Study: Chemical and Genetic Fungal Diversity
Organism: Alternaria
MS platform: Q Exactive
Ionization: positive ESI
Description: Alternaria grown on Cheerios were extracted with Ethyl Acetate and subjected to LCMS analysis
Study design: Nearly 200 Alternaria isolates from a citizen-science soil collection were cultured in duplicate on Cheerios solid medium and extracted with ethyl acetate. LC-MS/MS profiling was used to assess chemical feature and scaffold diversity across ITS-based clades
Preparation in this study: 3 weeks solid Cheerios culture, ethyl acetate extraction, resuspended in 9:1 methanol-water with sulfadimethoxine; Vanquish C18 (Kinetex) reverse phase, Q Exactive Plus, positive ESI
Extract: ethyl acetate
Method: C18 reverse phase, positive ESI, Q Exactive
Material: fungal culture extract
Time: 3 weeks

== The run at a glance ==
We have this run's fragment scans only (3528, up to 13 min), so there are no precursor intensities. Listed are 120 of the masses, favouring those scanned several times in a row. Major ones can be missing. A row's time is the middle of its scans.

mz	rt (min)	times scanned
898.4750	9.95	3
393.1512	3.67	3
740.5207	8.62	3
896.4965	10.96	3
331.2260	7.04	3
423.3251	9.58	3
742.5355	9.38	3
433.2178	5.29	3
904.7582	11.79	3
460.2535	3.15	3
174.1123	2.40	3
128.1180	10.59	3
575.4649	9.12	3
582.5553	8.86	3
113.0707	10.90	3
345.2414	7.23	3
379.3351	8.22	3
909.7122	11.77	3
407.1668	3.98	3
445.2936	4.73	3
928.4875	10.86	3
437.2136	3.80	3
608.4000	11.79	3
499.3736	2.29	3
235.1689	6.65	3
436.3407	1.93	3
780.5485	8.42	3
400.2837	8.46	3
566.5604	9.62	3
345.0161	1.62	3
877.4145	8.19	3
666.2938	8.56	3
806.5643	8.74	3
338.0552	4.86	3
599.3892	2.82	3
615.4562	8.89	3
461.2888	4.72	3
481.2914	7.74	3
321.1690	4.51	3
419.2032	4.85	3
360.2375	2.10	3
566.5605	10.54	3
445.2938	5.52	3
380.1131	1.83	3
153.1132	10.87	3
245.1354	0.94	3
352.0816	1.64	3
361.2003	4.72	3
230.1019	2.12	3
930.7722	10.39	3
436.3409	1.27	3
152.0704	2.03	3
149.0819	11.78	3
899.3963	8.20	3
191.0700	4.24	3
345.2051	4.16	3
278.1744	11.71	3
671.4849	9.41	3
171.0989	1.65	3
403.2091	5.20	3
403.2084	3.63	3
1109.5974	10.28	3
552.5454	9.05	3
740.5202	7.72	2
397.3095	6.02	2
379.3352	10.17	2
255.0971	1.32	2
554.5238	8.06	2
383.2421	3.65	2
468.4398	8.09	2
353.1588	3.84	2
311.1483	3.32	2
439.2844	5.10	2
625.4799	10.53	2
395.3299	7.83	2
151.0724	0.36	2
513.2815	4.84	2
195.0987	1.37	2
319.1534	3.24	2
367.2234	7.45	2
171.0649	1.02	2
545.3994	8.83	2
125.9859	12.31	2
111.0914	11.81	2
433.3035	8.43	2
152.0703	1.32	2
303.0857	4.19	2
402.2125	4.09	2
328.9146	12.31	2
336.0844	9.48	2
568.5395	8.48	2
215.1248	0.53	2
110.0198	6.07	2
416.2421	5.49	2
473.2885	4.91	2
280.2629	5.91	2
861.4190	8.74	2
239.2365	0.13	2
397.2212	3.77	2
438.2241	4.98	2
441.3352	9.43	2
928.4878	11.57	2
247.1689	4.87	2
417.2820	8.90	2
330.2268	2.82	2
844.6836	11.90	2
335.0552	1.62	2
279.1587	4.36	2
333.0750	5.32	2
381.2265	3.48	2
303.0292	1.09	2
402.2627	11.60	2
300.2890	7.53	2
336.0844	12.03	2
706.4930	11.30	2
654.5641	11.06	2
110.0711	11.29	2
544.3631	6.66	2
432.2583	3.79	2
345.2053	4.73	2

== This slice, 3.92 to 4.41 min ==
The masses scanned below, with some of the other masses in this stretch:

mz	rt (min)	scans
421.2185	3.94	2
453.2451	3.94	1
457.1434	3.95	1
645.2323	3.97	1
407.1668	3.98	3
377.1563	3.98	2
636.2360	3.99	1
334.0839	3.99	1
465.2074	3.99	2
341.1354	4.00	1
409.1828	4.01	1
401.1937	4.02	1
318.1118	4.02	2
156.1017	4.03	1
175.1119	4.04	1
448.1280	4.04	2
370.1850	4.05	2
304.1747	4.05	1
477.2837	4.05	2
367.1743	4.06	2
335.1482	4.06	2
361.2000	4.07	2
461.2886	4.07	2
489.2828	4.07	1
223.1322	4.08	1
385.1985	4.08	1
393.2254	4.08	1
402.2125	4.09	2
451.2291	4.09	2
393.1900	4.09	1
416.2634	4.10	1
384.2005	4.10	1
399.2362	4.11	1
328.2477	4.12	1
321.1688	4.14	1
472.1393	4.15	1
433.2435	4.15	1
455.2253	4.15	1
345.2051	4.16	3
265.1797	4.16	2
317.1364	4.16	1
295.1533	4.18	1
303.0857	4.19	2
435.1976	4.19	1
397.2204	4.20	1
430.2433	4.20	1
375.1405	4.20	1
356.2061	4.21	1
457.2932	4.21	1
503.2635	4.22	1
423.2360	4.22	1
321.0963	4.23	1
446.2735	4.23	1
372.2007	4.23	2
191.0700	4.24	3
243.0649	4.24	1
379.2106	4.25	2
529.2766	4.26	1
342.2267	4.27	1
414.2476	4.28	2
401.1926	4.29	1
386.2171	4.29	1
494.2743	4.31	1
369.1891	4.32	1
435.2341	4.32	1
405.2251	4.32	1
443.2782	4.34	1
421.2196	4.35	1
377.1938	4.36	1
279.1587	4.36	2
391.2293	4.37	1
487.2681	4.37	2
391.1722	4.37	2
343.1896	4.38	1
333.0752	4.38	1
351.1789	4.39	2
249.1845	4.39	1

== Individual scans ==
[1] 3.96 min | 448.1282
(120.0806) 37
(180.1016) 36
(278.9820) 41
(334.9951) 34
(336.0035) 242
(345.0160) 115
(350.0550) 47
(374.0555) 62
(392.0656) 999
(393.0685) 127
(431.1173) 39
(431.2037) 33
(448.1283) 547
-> Reads as metal adduct ion.

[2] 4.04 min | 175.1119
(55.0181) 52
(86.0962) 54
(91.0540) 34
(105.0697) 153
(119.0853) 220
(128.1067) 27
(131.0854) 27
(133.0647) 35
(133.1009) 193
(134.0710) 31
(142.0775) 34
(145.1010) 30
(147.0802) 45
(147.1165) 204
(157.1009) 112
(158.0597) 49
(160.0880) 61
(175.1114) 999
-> Precursor loses H2O to 157.1009, CO to 147.1165, C2H4 to 147.0802, C2H2O to 133.1009. By mass alone: 157.1009 C12H13+, 147.1165 C11H15+, 145.1010 C11H13+, 134.0710 C7H8N3+, 133.1009 C10H13+, 131.0854 C10H11+, 119.0853 C9H11+, 105.0697 C8H9+, 91.0540 C7H7+, 55.0181 C3H3O+. Often a marker: 91.0540 (benzyl or tropylium); isomers are possible. Formula: undetermined. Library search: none.

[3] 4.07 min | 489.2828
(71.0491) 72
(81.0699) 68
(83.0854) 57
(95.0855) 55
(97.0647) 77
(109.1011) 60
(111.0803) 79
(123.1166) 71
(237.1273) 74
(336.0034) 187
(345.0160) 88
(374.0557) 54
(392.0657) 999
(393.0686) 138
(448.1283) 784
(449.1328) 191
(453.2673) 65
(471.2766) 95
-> Ion formula probably C28H41O7+. This scan alone may not settle the call. Some main peaks are unassigned, so the spectrum may be mixed.

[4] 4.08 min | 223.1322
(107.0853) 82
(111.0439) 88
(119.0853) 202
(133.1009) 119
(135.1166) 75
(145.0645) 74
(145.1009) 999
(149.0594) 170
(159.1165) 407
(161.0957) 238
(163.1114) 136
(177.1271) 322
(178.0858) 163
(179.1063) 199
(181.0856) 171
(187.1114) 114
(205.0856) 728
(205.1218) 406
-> Likely formula C13H18O3 ([M+H]+, ion C13H19O3+).
Peak assignments:
m/z 205.1218 C13H17O2+ (loss of H2O)
m/z 187.1114 C13H15O+ (loss of 2 H2O)
m/z 181.0856 C10H13O3+ (loss of C3H6)
m/z 179.1063 C11H15O2+ (loss of C2H4O)
m/z 177.1271 C12H17O+ (loss of CH2O2)
m/z 163.1114 C11H15O+ (loss of C2H4O2)
m/z 161.0957 C11H13O+ (loss of C2H6O2)
m/z 159.1165 C12H15+ (loss of CH2O2 + H2O)
m/z 149.0594 C9H9O2+ (loss of C4H10O)
m/z 145.1009 C11H13+ (loss of C2H6O3)
m/z 145.0645 C10H9O+
m/z 135.1166 C10H15+ (loss of C3H4O3)
m/z 133.1009 C10H13+ (loss of C3H6O3)
m/z 119.0853 C9H11+
m/z 111.0439 C6H7O2+
m/z 107.0853 C8H11+

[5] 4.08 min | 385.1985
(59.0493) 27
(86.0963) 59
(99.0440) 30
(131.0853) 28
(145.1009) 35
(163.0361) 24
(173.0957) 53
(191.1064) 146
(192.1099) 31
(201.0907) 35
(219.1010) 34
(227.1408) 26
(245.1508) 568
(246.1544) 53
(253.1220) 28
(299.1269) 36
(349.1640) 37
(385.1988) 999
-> By mass alone: 145.1009 C11H13+, 99.0440 C5H7O2+, 86.0963 C5H12N+. Formula: undetermined. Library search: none.

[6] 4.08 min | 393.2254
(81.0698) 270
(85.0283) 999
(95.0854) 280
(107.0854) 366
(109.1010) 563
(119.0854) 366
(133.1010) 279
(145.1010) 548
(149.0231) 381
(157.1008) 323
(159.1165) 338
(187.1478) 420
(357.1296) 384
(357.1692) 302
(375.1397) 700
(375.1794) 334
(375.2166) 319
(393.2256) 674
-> Likely formula C22H32O6 ([M+H]+, ion C22H33O6+). This scan alone may not settle the call.
Peak assignments:
m/z 393.2256 C22H33O6+ (precursor)
m/z 375.2166 C22H31O5+ (loss of H2O)
m/z 187.1478 C14H19+
m/z 159.1165 C12H15+
m/z 157.1008 C12H13+
m/z 149.0231 C8H5O3+
m/z 145.1010 C11H13+
m/z 133.1010 C10H13+
m/z 119.0854 C9H11+
m/z 109.1010 C8H13+
m/z 107.0854 C8H11+
m/z 95.0854 C7H11+
m/z 85.0283 C4H5O2+
m/z 81.0698 C6H9+

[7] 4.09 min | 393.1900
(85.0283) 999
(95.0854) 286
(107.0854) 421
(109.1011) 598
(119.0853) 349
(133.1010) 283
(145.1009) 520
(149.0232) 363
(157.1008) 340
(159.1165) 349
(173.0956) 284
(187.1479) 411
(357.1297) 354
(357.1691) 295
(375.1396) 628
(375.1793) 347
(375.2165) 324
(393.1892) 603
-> Likely formula C21H28O7 ([M+H]+, ion C21H29O7+).
Peak assignments:
m/z 393.1892 C21H29O7+ (precursor)
m/z 375.1793 C21H27O6+ (loss of H2O)
m/z 357.1691 C21H25O5+ (loss of 2 H2O)
m/z 187.1479 C14H19+
m/z 173.0956 C12H13O+
m/z 159.1165 C12H15+
m/z 157.1008 C12H13+
m/z 149.0232 C8H5O3+
m/z 145.1009 C11H13+
m/z 133.1010 C10H13+
m/z 119.0853 C9H11+
m/z 109.1011 C8H13+
m/z 107.0854 C8H11+
m/z 95.0854 C7H11+
m/z 85.0283 C4H5O2+

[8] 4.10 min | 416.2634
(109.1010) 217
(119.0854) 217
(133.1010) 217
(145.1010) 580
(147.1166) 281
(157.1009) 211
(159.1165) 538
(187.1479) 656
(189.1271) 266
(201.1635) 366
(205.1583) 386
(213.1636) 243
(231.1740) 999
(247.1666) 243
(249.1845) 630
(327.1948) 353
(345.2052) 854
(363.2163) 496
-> Likely formula C21H34O7 ([M+NH4]+, ion C21H38NO7+).
Peak assignments:
m/z 363.2163 C21H31O5+ (loss of 2 H2O + NH3)
m/z 345.2052 C21H29O4+
m/z 327.1948 C21H27O3+
m/z 249.1845 C16H25O2+
m/z 213.1636 C16H21+
m/z 205.1583 C14H21O+
m/z 201.1635 C15H21+
m/z 189.1271 C13H17O+
m/z 187.1479 C14H19+
m/z 159.1165 C12H15+
m/z 157.1009 C12H13+
m/z 147.1166 C11H15+
m/z 145.1010 C11H13+
m/z 133.1010 C10H13+
m/z 119.0854 C9H11+
m/z 109.1010 C8H13+

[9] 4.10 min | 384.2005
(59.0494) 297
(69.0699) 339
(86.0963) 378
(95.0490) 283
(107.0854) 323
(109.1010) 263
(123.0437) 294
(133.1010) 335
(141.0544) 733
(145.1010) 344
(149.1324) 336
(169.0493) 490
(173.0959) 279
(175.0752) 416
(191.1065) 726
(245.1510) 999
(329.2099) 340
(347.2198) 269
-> Ion formula probably C19H30NO7+. This ion alone may not settle the call.
Peak assignments:
m/z 191.1065 C12H15O2+
m/z 175.0752 C11H11O2+
m/z 173.0959 C12H13O+
m/z 169.0493 C8H9O4+
m/z 149.1324 C11H17+
m/z 145.1010 C11H13+
m/z 141.0544 C7H9O3+
m/z 133.1010 C10H13+
m/z 123.0437 C7H7O2+
m/z 109.1010 C8H13+
m/z 107.0854 C8H11+
m/z 95.0490 C6H7O+
m/z 69.0699 C5H9+
m/z 59.0494 C3H7O+

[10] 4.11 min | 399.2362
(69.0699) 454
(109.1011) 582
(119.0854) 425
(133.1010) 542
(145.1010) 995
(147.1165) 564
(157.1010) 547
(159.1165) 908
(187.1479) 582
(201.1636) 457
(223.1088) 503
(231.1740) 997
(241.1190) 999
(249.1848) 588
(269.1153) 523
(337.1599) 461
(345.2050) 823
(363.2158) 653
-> Elutes with scan 8, and the two masses fit one molecule, C21H34O7, as [M+NH4]+ there and [M+H]+ here. From this scan alone: Precursor loses 2 H2O to 363.2158, 3 H2O to 345.2050. By mass alone: 159.1165 C12H15+, 157.1010 C12H13+, 147.1165 C11H15+, 145.1010 C11H13+, 133.1010 C10H13+, 119.0854 C9H11+, 109.1011 C8H13+, 69.0699 C5H9+. Formula: undetermined. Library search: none.

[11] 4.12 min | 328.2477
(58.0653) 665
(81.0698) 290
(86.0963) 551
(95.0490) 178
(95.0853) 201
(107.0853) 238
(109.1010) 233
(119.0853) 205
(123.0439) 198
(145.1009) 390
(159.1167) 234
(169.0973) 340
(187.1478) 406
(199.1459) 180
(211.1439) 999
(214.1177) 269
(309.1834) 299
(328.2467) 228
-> Ion formula probably C18H34NO4+.
Peak assignments:
m/z 328.2467 C18H34NO4+ (precursor)
m/z 159.1167 C12H15+
m/z 145.1009 C11H13+
m/z 123.0439 C7H7O2+
m/z 119.0853 C9H11+
m/z 109.1010 C8H13+
m/z 107.0853 C8H11+
m/z 95.0853 C7H11+
m/z 95.0490 C6H7O+
m/z 81.0698 C6H9+

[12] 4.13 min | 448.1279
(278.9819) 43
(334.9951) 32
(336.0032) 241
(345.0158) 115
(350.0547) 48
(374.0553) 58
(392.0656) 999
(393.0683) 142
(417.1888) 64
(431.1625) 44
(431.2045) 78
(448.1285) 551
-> Reads as metal adduct ion.

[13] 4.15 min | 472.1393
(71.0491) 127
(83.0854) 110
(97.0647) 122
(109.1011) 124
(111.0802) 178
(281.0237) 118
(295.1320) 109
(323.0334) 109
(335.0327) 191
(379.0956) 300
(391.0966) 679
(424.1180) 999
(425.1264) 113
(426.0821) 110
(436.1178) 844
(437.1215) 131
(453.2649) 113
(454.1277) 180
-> Precursor loses 2 H2O to 436.1178. By mass alone: 111.0802 C7H11O+, 109.1011 C8H13+, 97.0647 C6H9O+, 83.0854 C6H11+, 71.0491 C4H7O+. Candidate ion formulas, none certain: C27H22NO7+ 0.49. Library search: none.

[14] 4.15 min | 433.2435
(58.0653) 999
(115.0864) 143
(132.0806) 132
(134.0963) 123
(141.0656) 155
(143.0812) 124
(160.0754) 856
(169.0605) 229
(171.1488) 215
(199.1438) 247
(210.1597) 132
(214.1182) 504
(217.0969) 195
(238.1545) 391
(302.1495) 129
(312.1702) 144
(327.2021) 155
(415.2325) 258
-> [M+H]+ of C22H32N4O5; a weak lead is CC(C)CC1NC(=O)C(C)N(C)C(=O)CNC(=O)C(C(O)c2ccccc2)N(C)C1=O or something close to it. Class: Carboxylic acids and derivatives.
Peak assignments:
m/z 415.2325 C22H31N4O4+ (loss of H2O)
m/z 327.2021 C15H27N4O4+
m/z 312.1702 C18H22N3O2+
m/z 302.1495 C16H20N3O3+
m/z 238.1545 C12H20N3O2+
m/z 217.0969 C12H13N2O2+
m/z 214.1182 C9H16N3O3+
m/z 210.1597 C11H20N3O+
m/z 199.1438 C10H19N2O2+
m/z 171.1488 C9H19N2O+
m/z 169.0605 C7H9N2O3+
m/z 160.0754 C10H10NO+
m/z 143.0812 C6H11N2O2+
m/z 141.0656 C6H9N2O2+
m/z 134.0963 C9H12N+
m/z 132.0806 C9H10N+
m/z 115.0864 C5H11N2O+
m/z 58.0653 C3H8N+

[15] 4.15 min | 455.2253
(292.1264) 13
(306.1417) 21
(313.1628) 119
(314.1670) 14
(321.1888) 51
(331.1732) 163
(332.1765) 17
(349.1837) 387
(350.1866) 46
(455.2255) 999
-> Comes out with scan 14, and together they fit one molecule, C22H32N4O5, as [M+H]+ there and [M+Na]+ here. [M+Na]+ of C22H32N4O5; a weak lead is CC(C)CC1NC(=O)C(C)N(C)C(=O)CNC(=O)C(C(O)c2ccccc2)N(C)C1=O or something close to it.
Peak assignments:
m/z 455.2255 C22H32N4NaO5+ (precursor)
m/z 349.1837 C15H26N4NaO4+
m/z 331.1732 C15H24N4NaO3+
m/z 321.1888 C14H26N4NaO3+
m/z 313.1628 C15H22N4NaO2+
m/z 306.1417 C13H21N3NaO4+

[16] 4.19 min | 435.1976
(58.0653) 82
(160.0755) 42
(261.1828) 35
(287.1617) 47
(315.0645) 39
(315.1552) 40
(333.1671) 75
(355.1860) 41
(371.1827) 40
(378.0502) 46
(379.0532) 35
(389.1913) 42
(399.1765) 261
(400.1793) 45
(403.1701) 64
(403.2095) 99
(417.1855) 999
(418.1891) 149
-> Precursor loses 2 H2O to 399.1765. By mass alone: 58.0653 C3H8N+. Formula: undetermined. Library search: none.

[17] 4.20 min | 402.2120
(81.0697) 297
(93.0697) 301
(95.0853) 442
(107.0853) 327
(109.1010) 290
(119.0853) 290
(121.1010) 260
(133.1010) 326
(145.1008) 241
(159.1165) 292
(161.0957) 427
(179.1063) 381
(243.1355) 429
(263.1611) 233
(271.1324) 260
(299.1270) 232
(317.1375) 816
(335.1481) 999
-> Candidate ion formulas, none certain: C19H32NO8+ 0.52. Top candidate: [M+NH4]+ of C19H28O8. Under C19H32NO8+: fragments: 335.1481 C18H23O6+, 317.1375 C18H21O5+, 299.1270 C18H19O4+, 271.1324 C17H19O3+, 179.1063 C11H15O2+, 161.0957 C11H13O+, 159.1165 C12H15+, 145.1008 C11H13+, 133.1010 C10H13+, 119.0853 C9H11+, 109.1010 C8H13+, 107.0853 C8H11+, 95.0853 C7H11+, 93.0697 C7H9+, 81.0697 C6H9+. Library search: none.

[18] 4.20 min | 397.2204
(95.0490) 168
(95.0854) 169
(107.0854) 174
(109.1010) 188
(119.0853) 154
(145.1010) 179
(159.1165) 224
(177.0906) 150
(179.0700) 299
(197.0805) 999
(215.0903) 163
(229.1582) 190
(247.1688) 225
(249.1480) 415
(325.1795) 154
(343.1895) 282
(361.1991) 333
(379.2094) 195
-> Likely formula C21H32O7 ([M+H]+, ion C21H33O7+).
Peak assignments:
m/z 343.1895 C21H27O4+ (loss of 3 H2O)
m/z 325.1795 C21H25O3+
m/z 249.1480 C15H21O3+
m/z 247.1688 C16H23O2+
m/z 229.1582 C16H21O+
m/z 215.0903 C10H15O5+
m/z 197.0805 C10H13O4+
m/z 179.0700 C10H11O3+
m/z 177.0906 C11H13O2+
m/z 159.1165 C12H15+
m/z 145.1010 C11H13+
m/z 119.0853 C9H11+
m/z 109.1010 C8H13+
m/z 107.0854 C8H11+
m/z 95.0854 C7H11+
m/z 95.0490 C6H7O+

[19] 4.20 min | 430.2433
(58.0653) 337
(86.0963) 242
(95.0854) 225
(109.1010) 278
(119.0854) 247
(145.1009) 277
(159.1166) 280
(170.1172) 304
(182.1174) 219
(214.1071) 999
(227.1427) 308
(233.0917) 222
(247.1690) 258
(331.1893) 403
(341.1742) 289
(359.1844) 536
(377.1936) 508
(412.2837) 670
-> Ion formula probably C21H36NO8+. This ion alone may not settle the call.
Peak assignments:
m/z 359.1844 C21H27O5+
m/z 341.1742 C21H25O4+
m/z 331.1893 C20H27O4+
m/z 247.1690 C16H23O2+
m/z 227.1427 C16H19O+
m/z 214.1071 C10H16NO4+
m/z 182.1174 C10H16NO2+
m/z 170.1172 C9H16NO2+
m/z 159.1166 C12H15+
m/z 145.1009 C11H13+
m/z 119.0854 C9H11+
m/z 109.1010 C8H13+
m/z 95.0854 C7H11+
m/z 86.0963 C5H12N+
m/z 58.0653 C3H8N+

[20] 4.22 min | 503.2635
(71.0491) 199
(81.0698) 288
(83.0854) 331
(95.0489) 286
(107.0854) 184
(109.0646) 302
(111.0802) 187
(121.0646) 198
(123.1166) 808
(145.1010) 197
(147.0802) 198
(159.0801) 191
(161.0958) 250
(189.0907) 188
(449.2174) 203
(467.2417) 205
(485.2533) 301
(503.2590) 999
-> Precursor loses H2O to 485.2533, 2 H2O to 467.2417. Candidate ion formulas, none certain: C28H39O8+ 0.80. Under C28H39O8+: fragment formulas: 485.2533 C28H37O7+, 467.2417 C28H35O6+, 449.2174 C24H33O8+, 189.0907 C12H13O2+, 161.0958 C11H13O+, 159.0801 C11H11O+, 147.0802 C10H11O+, 145.1010 C11H13+, 123.1166 C9H15+, 121.0646 C8H9O+, 111.0802 C7H11O+, 109.0646 C7H9O+, 107.0854 C8H11+, 95.0489 C6H7O+, 83.0854 C6H11+, 81.0698 C6H9+, 71.0491 C4H7O+. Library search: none. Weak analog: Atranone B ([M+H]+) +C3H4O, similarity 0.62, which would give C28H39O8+.

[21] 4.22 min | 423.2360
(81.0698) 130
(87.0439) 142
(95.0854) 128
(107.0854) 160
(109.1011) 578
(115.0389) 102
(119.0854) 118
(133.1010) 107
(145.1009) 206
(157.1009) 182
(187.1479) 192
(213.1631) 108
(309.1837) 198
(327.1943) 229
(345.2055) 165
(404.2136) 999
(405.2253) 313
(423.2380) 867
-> Ion formula probably C23H35O7+. This ion alone may not settle the call.
Peak assignments:
m/z 423.2380 C23H35O7+ (precursor)
m/z 405.2253 C23H33O6+ (loss of H2O)
m/z 345.2055 C21H29O4+ (loss of C2H6O3)
m/z 327.1943 C21H27O3+
m/z 309.1837 C21H25O2+
m/z 213.1631 C16H21+
m/z 187.1479 C14H19+
m/z 157.1009 C12H13+
m/z 145.1009 C11H13+
m/z 133.1010 C10H13+
m/z 119.0854 C9H11+
m/z 115.0389 C5H7O3+
m/z 109.1011 C8H13+
m/z 107.0854 C8H11+
m/z 95.0854 C7H11+
m/z 87.0439 C4H7O2+
m/z 81.0698 C6H9+

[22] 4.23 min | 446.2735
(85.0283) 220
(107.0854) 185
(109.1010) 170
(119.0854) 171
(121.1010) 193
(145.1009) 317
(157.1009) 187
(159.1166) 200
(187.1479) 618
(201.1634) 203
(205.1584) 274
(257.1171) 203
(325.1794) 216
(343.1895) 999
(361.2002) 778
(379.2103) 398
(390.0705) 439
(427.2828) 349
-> Likely formula C22H36O8 ([M+NH4]+, ion C22H40NO8+).
Peak assignments:
m/z 379.2103 C21H31O6+
m/z 361.2002 C21H29O5+
m/z 343.1895 C21H27O4+
m/z 205.1584 C14H21O+
m/z 201.1634 C15H21+
m/z 187.1479 C14H19+
m/z 159.1166 C12H15+
m/z 157.1009 C12H13+
m/z 145.1009 C11H13+
m/z 119.0854 C9H11+
m/z 109.1010 C8H13+
m/z 107.0854 C8H11+
m/z 85.0283 C4H5O2+

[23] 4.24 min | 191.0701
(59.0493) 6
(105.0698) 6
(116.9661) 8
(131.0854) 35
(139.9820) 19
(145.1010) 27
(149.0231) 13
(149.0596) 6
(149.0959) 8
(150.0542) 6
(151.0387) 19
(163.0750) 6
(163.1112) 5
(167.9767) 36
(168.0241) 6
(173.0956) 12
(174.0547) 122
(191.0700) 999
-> Ion formula C11H11O3+; adduct and structure open. This scan alone may not settle the call.

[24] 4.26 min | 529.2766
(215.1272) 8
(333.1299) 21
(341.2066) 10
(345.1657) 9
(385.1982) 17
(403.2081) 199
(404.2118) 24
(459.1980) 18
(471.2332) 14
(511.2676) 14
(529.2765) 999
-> Likely formula C28H42O8 ([M+Na]+, ion C28H42NaO8+).
Peak assignments:
m/z 529.2765 C28H42NaO8+ (precursor)
m/z 471.2332 C25H36NaO7+ (loss of C3H6O)
m/z 459.1980 C23H32NaO8+ (loss of C5H10)
m/z 403.2081 C21H32NaO6+
m/z 385.1982 C21H30NaO5+
m/z 345.1657 C18H26NaO5+
m/z 333.1299 C16H22NaO6+
m/z 215.1272 C11H19O4+

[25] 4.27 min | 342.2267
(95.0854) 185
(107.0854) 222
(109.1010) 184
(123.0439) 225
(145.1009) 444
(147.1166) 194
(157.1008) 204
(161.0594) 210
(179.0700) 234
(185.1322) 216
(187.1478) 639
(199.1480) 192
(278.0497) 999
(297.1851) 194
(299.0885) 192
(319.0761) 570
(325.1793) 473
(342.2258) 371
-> Likely formula C18H28O5 ([M+NH4]+, ion C18H32NO5+). This scan alone may not settle the call.
Peak assignments:
m/z 342.2258 C18H32NO5+ (precursor)
m/z 199.1480 C15H19+
m/z 187.1478 C14H19+
m/z 185.1322 C14H17+
m/z 179.0700 C10H11O3+
m/z 161.0594 C10H9O2+
m/z 157.1008 C12H13+
m/z 147.1166 C11H15+
m/z 145.1009 C11H13+
m/z 123.0439 C7H7O2+
m/z 109.1010 C8H13+
m/z 107.0854 C8H11+
m/z 95.0854 C7H11+

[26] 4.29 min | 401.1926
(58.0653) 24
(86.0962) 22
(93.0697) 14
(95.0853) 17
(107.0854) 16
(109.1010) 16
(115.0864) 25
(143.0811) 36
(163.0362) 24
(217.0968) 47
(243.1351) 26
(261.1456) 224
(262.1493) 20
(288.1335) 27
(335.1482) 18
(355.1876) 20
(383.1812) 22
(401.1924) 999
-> Likely formula C21H30O6 ([M+Na]+, ion C21H30NaO6+). This scan alone may not settle the call.
Peak assignments:
m/z 401.1924 C21H30NaO6+ (precursor)
m/z 383.1812 C21H28NaO5+ (loss of H2O)
m/z 355.1876 C20H28NaO4+ (loss of CH2O2)
m/z 335.1482 C18H23O6+ (loss of C3H7Na)
m/z 288.1335 C15H21NaO4+•
m/z 261.1456 C14H22NaO3+
m/z 243.1351 C14H20NaO2+
m/z 163.0362 C7H8NaO3+
m/z 109.1010 C8H13+
m/z 107.0854 C8H11+
m/z 95.0853 C7H11+
m/z 93.0697 C7H9+

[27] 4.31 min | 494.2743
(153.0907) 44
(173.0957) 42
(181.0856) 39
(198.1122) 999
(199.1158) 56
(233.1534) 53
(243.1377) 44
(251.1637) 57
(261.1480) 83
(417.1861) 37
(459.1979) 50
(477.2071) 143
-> Candidate ion formulas, none certain: C26H40NO8+ 0.46. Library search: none.

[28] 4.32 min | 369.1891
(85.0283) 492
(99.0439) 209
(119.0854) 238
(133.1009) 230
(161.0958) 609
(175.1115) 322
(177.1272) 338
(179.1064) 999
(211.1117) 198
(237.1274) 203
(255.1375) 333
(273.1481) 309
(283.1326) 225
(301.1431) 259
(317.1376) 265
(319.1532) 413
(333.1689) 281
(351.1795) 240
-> Ion formula probably C19H29O7+. This ion alone may not settle the call.
Peak assignments:
m/z 351.1795 C19H27O6+ (loss of H2O)
m/z 333.1689 C19H25O5+ (loss of 2 H2O)
m/z 319.1532 C18H23O5+
m/z 317.1376 C18H21O5+
m/z 301.1431 C18H21O4+
m/z 283.1326 C18H19O3+
m/z 273.1481 C17H21O3+
m/z 255.1375 C17H19O2+
m/z 237.1274 C17H17O+
m/z 179.1064 C11H15O2+
m/z 177.1272 C12H17O+
m/z 175.1115 C12H15O+
m/z 161.0958 C11H13O+
m/z 133.1009 C10H13+
m/z 119.0854 C9H11+
m/z 99.0439 C5H7O2+
m/z 85.0283 C4H5O2+

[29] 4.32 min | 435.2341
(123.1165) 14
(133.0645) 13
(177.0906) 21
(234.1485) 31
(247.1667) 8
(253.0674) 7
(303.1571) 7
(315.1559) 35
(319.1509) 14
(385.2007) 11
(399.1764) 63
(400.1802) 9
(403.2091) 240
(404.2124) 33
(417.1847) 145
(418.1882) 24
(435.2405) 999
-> Precursor loses CH4O to 403.2091. By mass alone: 123.1165 C9H15+. Formula: undetermined. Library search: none.

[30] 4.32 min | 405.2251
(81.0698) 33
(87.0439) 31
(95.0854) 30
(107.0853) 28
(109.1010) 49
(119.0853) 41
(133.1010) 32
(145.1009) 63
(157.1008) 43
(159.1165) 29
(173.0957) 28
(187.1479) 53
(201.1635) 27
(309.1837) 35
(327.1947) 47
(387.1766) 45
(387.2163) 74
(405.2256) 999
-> Likely formula C23H32O6 ([M+H]+, ion C23H33O6+). This scan alone may not settle the call.
Peak assignments:
m/z 405.2256 C23H33O6+ (precursor)
m/z 387.2163 C23H31O5+ (loss of H2O)
m/z 327.1947 C21H27O3+ (loss of C2H6O3)
m/z 309.1837 C21H25O2+
m/z 201.1635 C15H21+
m/z 187.1479 C14H19+
m/z 173.0957 C12H13O+
m/z 159.1165 C12H15+
m/z 157.1008 C12H13+
m/z 145.1009 C11H13+
m/z 133.1010 C10H13+
m/z 119.0853 C9H11+
m/z 109.1010 C8H13+
m/z 107.0853 C8H11+
m/z 95.0854 C7H11+
m/z 87.0439 C4H7O2+
m/z 81.0698 C6H9+

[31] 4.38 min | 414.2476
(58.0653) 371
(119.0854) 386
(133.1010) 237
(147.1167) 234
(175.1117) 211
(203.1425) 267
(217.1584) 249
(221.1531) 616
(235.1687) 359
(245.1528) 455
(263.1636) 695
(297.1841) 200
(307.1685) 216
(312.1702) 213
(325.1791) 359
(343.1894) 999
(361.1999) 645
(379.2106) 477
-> Elutes with scan 18, and the two masses fit one molecule, C21H32O7, as [M+H]+ there and [M+NH4]+ here. That would make the ion C21H36NO7+.
Peak assignments:
m/z 379.2106 C21H31O6+ (loss of H2O + NH3)
m/z 361.1999 C21H29O5+ (loss of 2 H2O + NH3)
m/z 343.1894 C21H27O4+
m/z 325.1791 C21H25O3+
m/z 297.1841 C20H25O2+
m/z 263.1636 C16H23O3+
m/z 235.1687 C15H23O2+
m/z 221.1531 C14H21O2+
m/z 217.1584 C15H21O+
m/z 203.1425 C14H19O+
m/z 175.1117 C12H15O+
m/z 147.1167 C11H15+
m/z 133.1010 C10H13+
m/z 119.0854 C9H11+

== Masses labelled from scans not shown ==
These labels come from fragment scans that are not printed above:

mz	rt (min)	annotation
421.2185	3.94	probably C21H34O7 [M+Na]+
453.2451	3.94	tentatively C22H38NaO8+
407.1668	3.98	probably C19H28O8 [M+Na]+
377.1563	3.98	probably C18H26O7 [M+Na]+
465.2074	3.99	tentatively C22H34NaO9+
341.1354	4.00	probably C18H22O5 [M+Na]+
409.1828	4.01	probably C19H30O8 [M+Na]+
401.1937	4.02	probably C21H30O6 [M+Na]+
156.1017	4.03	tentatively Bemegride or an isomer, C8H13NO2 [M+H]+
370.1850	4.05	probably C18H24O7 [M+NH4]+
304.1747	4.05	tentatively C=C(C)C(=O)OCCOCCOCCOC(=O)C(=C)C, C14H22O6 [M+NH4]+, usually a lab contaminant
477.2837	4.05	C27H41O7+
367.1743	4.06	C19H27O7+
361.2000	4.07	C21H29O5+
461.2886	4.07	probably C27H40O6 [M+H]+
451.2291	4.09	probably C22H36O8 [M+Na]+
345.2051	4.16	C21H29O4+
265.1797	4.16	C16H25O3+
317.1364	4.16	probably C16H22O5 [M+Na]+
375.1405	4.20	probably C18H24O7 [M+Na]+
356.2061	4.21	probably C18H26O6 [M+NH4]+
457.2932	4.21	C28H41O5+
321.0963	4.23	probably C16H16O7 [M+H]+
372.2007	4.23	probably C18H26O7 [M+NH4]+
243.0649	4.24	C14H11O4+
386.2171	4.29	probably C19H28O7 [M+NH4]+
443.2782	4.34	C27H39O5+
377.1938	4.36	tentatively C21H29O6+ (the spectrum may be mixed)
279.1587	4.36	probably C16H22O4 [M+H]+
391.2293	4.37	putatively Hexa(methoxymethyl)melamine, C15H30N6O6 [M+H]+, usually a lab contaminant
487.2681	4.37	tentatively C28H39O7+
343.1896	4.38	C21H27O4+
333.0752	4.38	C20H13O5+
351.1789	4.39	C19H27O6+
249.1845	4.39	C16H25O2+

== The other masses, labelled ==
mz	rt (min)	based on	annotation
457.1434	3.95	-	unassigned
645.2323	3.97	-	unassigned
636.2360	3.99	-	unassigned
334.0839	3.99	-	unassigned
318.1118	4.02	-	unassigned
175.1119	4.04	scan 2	unassigned
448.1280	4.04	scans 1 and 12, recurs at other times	probably a metal adduct ion (perhaps background, or a peak's tail)
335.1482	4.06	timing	probably [M+H-H2O]+ of the molecule that gives 370.1850 (C18H24O7)
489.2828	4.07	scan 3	tentatively C28H41O7+ (the spectrum may be mixed)
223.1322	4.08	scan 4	probably C13H18O3 [M+H]+
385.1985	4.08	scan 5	unassigned
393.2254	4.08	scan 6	probably C22H32O6 [M+H]+
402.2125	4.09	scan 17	unassigned
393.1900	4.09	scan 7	probably C21H28O7 [M+H]+
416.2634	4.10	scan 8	probably C21H34O7 [M+NH4]+
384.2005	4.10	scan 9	tentatively C19H30NO7+
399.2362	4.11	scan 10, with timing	probably [M+H]+ of the molecule that gives 416.2634 (C21H34O7)
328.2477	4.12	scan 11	tentatively C18H34NO4+
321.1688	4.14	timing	probably [M+H-H2O]+ of the molecule that gives 356.2061 (C18H26O6)
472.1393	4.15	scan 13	unassigned
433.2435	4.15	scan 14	tentatively CC(C)CC1NC(=O)C(C)N(C)C(=O)CNC(=O)C(C(O)c2ccccc2)N(C)C1=O or an isomer, C22H32N4O5 [M+H]+
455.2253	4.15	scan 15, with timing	probably [M+Na]+ of the molecule that gives 433.2435 (C22H32N4O5)
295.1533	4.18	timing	probably [M+H]+ of the molecule that gives 317.1364 (C16H22O5)
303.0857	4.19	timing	probably [M+H-H2O]+ of the molecule that gives 321.0963 (C16H16O7)
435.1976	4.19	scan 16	unassigned
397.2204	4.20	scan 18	probably C21H32O7 [M+H]+
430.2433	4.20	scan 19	tentatively C21H36NO8+
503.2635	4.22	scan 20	unassigned
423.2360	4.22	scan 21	tentatively C23H35O7+
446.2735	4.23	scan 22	probably C22H36O8 [M+NH4]+
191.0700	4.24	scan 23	probably C11H11O3+
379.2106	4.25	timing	probably [M+H-H2O]+ of the molecule that gives 397.2204 (C21H32O7)
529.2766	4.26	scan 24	probably C28H42O8 [M+Na]+
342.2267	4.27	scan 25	probably C18H28O5 [M+NH4]+
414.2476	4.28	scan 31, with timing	probably [M+NH4]+ of the molecule that gives 397.2204 (C21H32O7)
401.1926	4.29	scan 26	probably C21H30O6 [M+Na]+
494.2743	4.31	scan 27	unassigned
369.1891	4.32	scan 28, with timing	probably [M+H]+ of the molecule that gives 386.2171 (C19H28O7)
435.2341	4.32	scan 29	unassigned
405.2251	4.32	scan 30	probably C23H32O6 [M+H]+
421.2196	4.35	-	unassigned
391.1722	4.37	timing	probably [M+Na]+ of the molecule that gives 386.2171 (C19H28O7)

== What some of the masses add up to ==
- At 4.05 min, 2 masses probably come from one molecule, C18H24O7: 370.1850 [M+NH4]+ and 335.1482 [M+H-H2O]+.
- At 4.10 min, 2 masses probably come from one molecule, C21H34O7: 416.2634 [M+NH4]+ and 399.2362 [M+H]+.
- At 4.15 min, 2 masses probably come from one molecule, tentatively CC(C)CC1NC(=O)C(C)N(C)C(=O)CNC(=O)C(C(O)c2ccccc2)N(C)C1=O or an isomer (C22H32N4O5): 433.2435 [M+H]+ and 455.2253 [M+Na]+.
- At 4.16 min, 2 masses probably come from one molecule, C16H22O5: 317.1364 [M+Na]+ and 295.1533 [M+H]+.
- At 4.20 min, 3 masses probably come from one molecule, C21H32O7: 397.2204 [M+H]+, 414.2476 [M+NH4]+ and 379.2106 [M+H-H2O]+.
- At 4.21 min, 2 masses probably come from one molecule, C18H26O6: 356.2061 [M+NH4]+ and 321.1688 [M+H-H2O]+.
- At 4.23 min, 2 masses probably come from one molecule, C16H16O7: 321.0963 [M+H]+ and 303.0857 [M+H-H2O]+.
- At 4.29 min, 3 masses probably come from one molecule, C19H28O7: 386.2171 [M+NH4]+, 369.1891 [M+H]+ and 391.1722 [M+Na]+.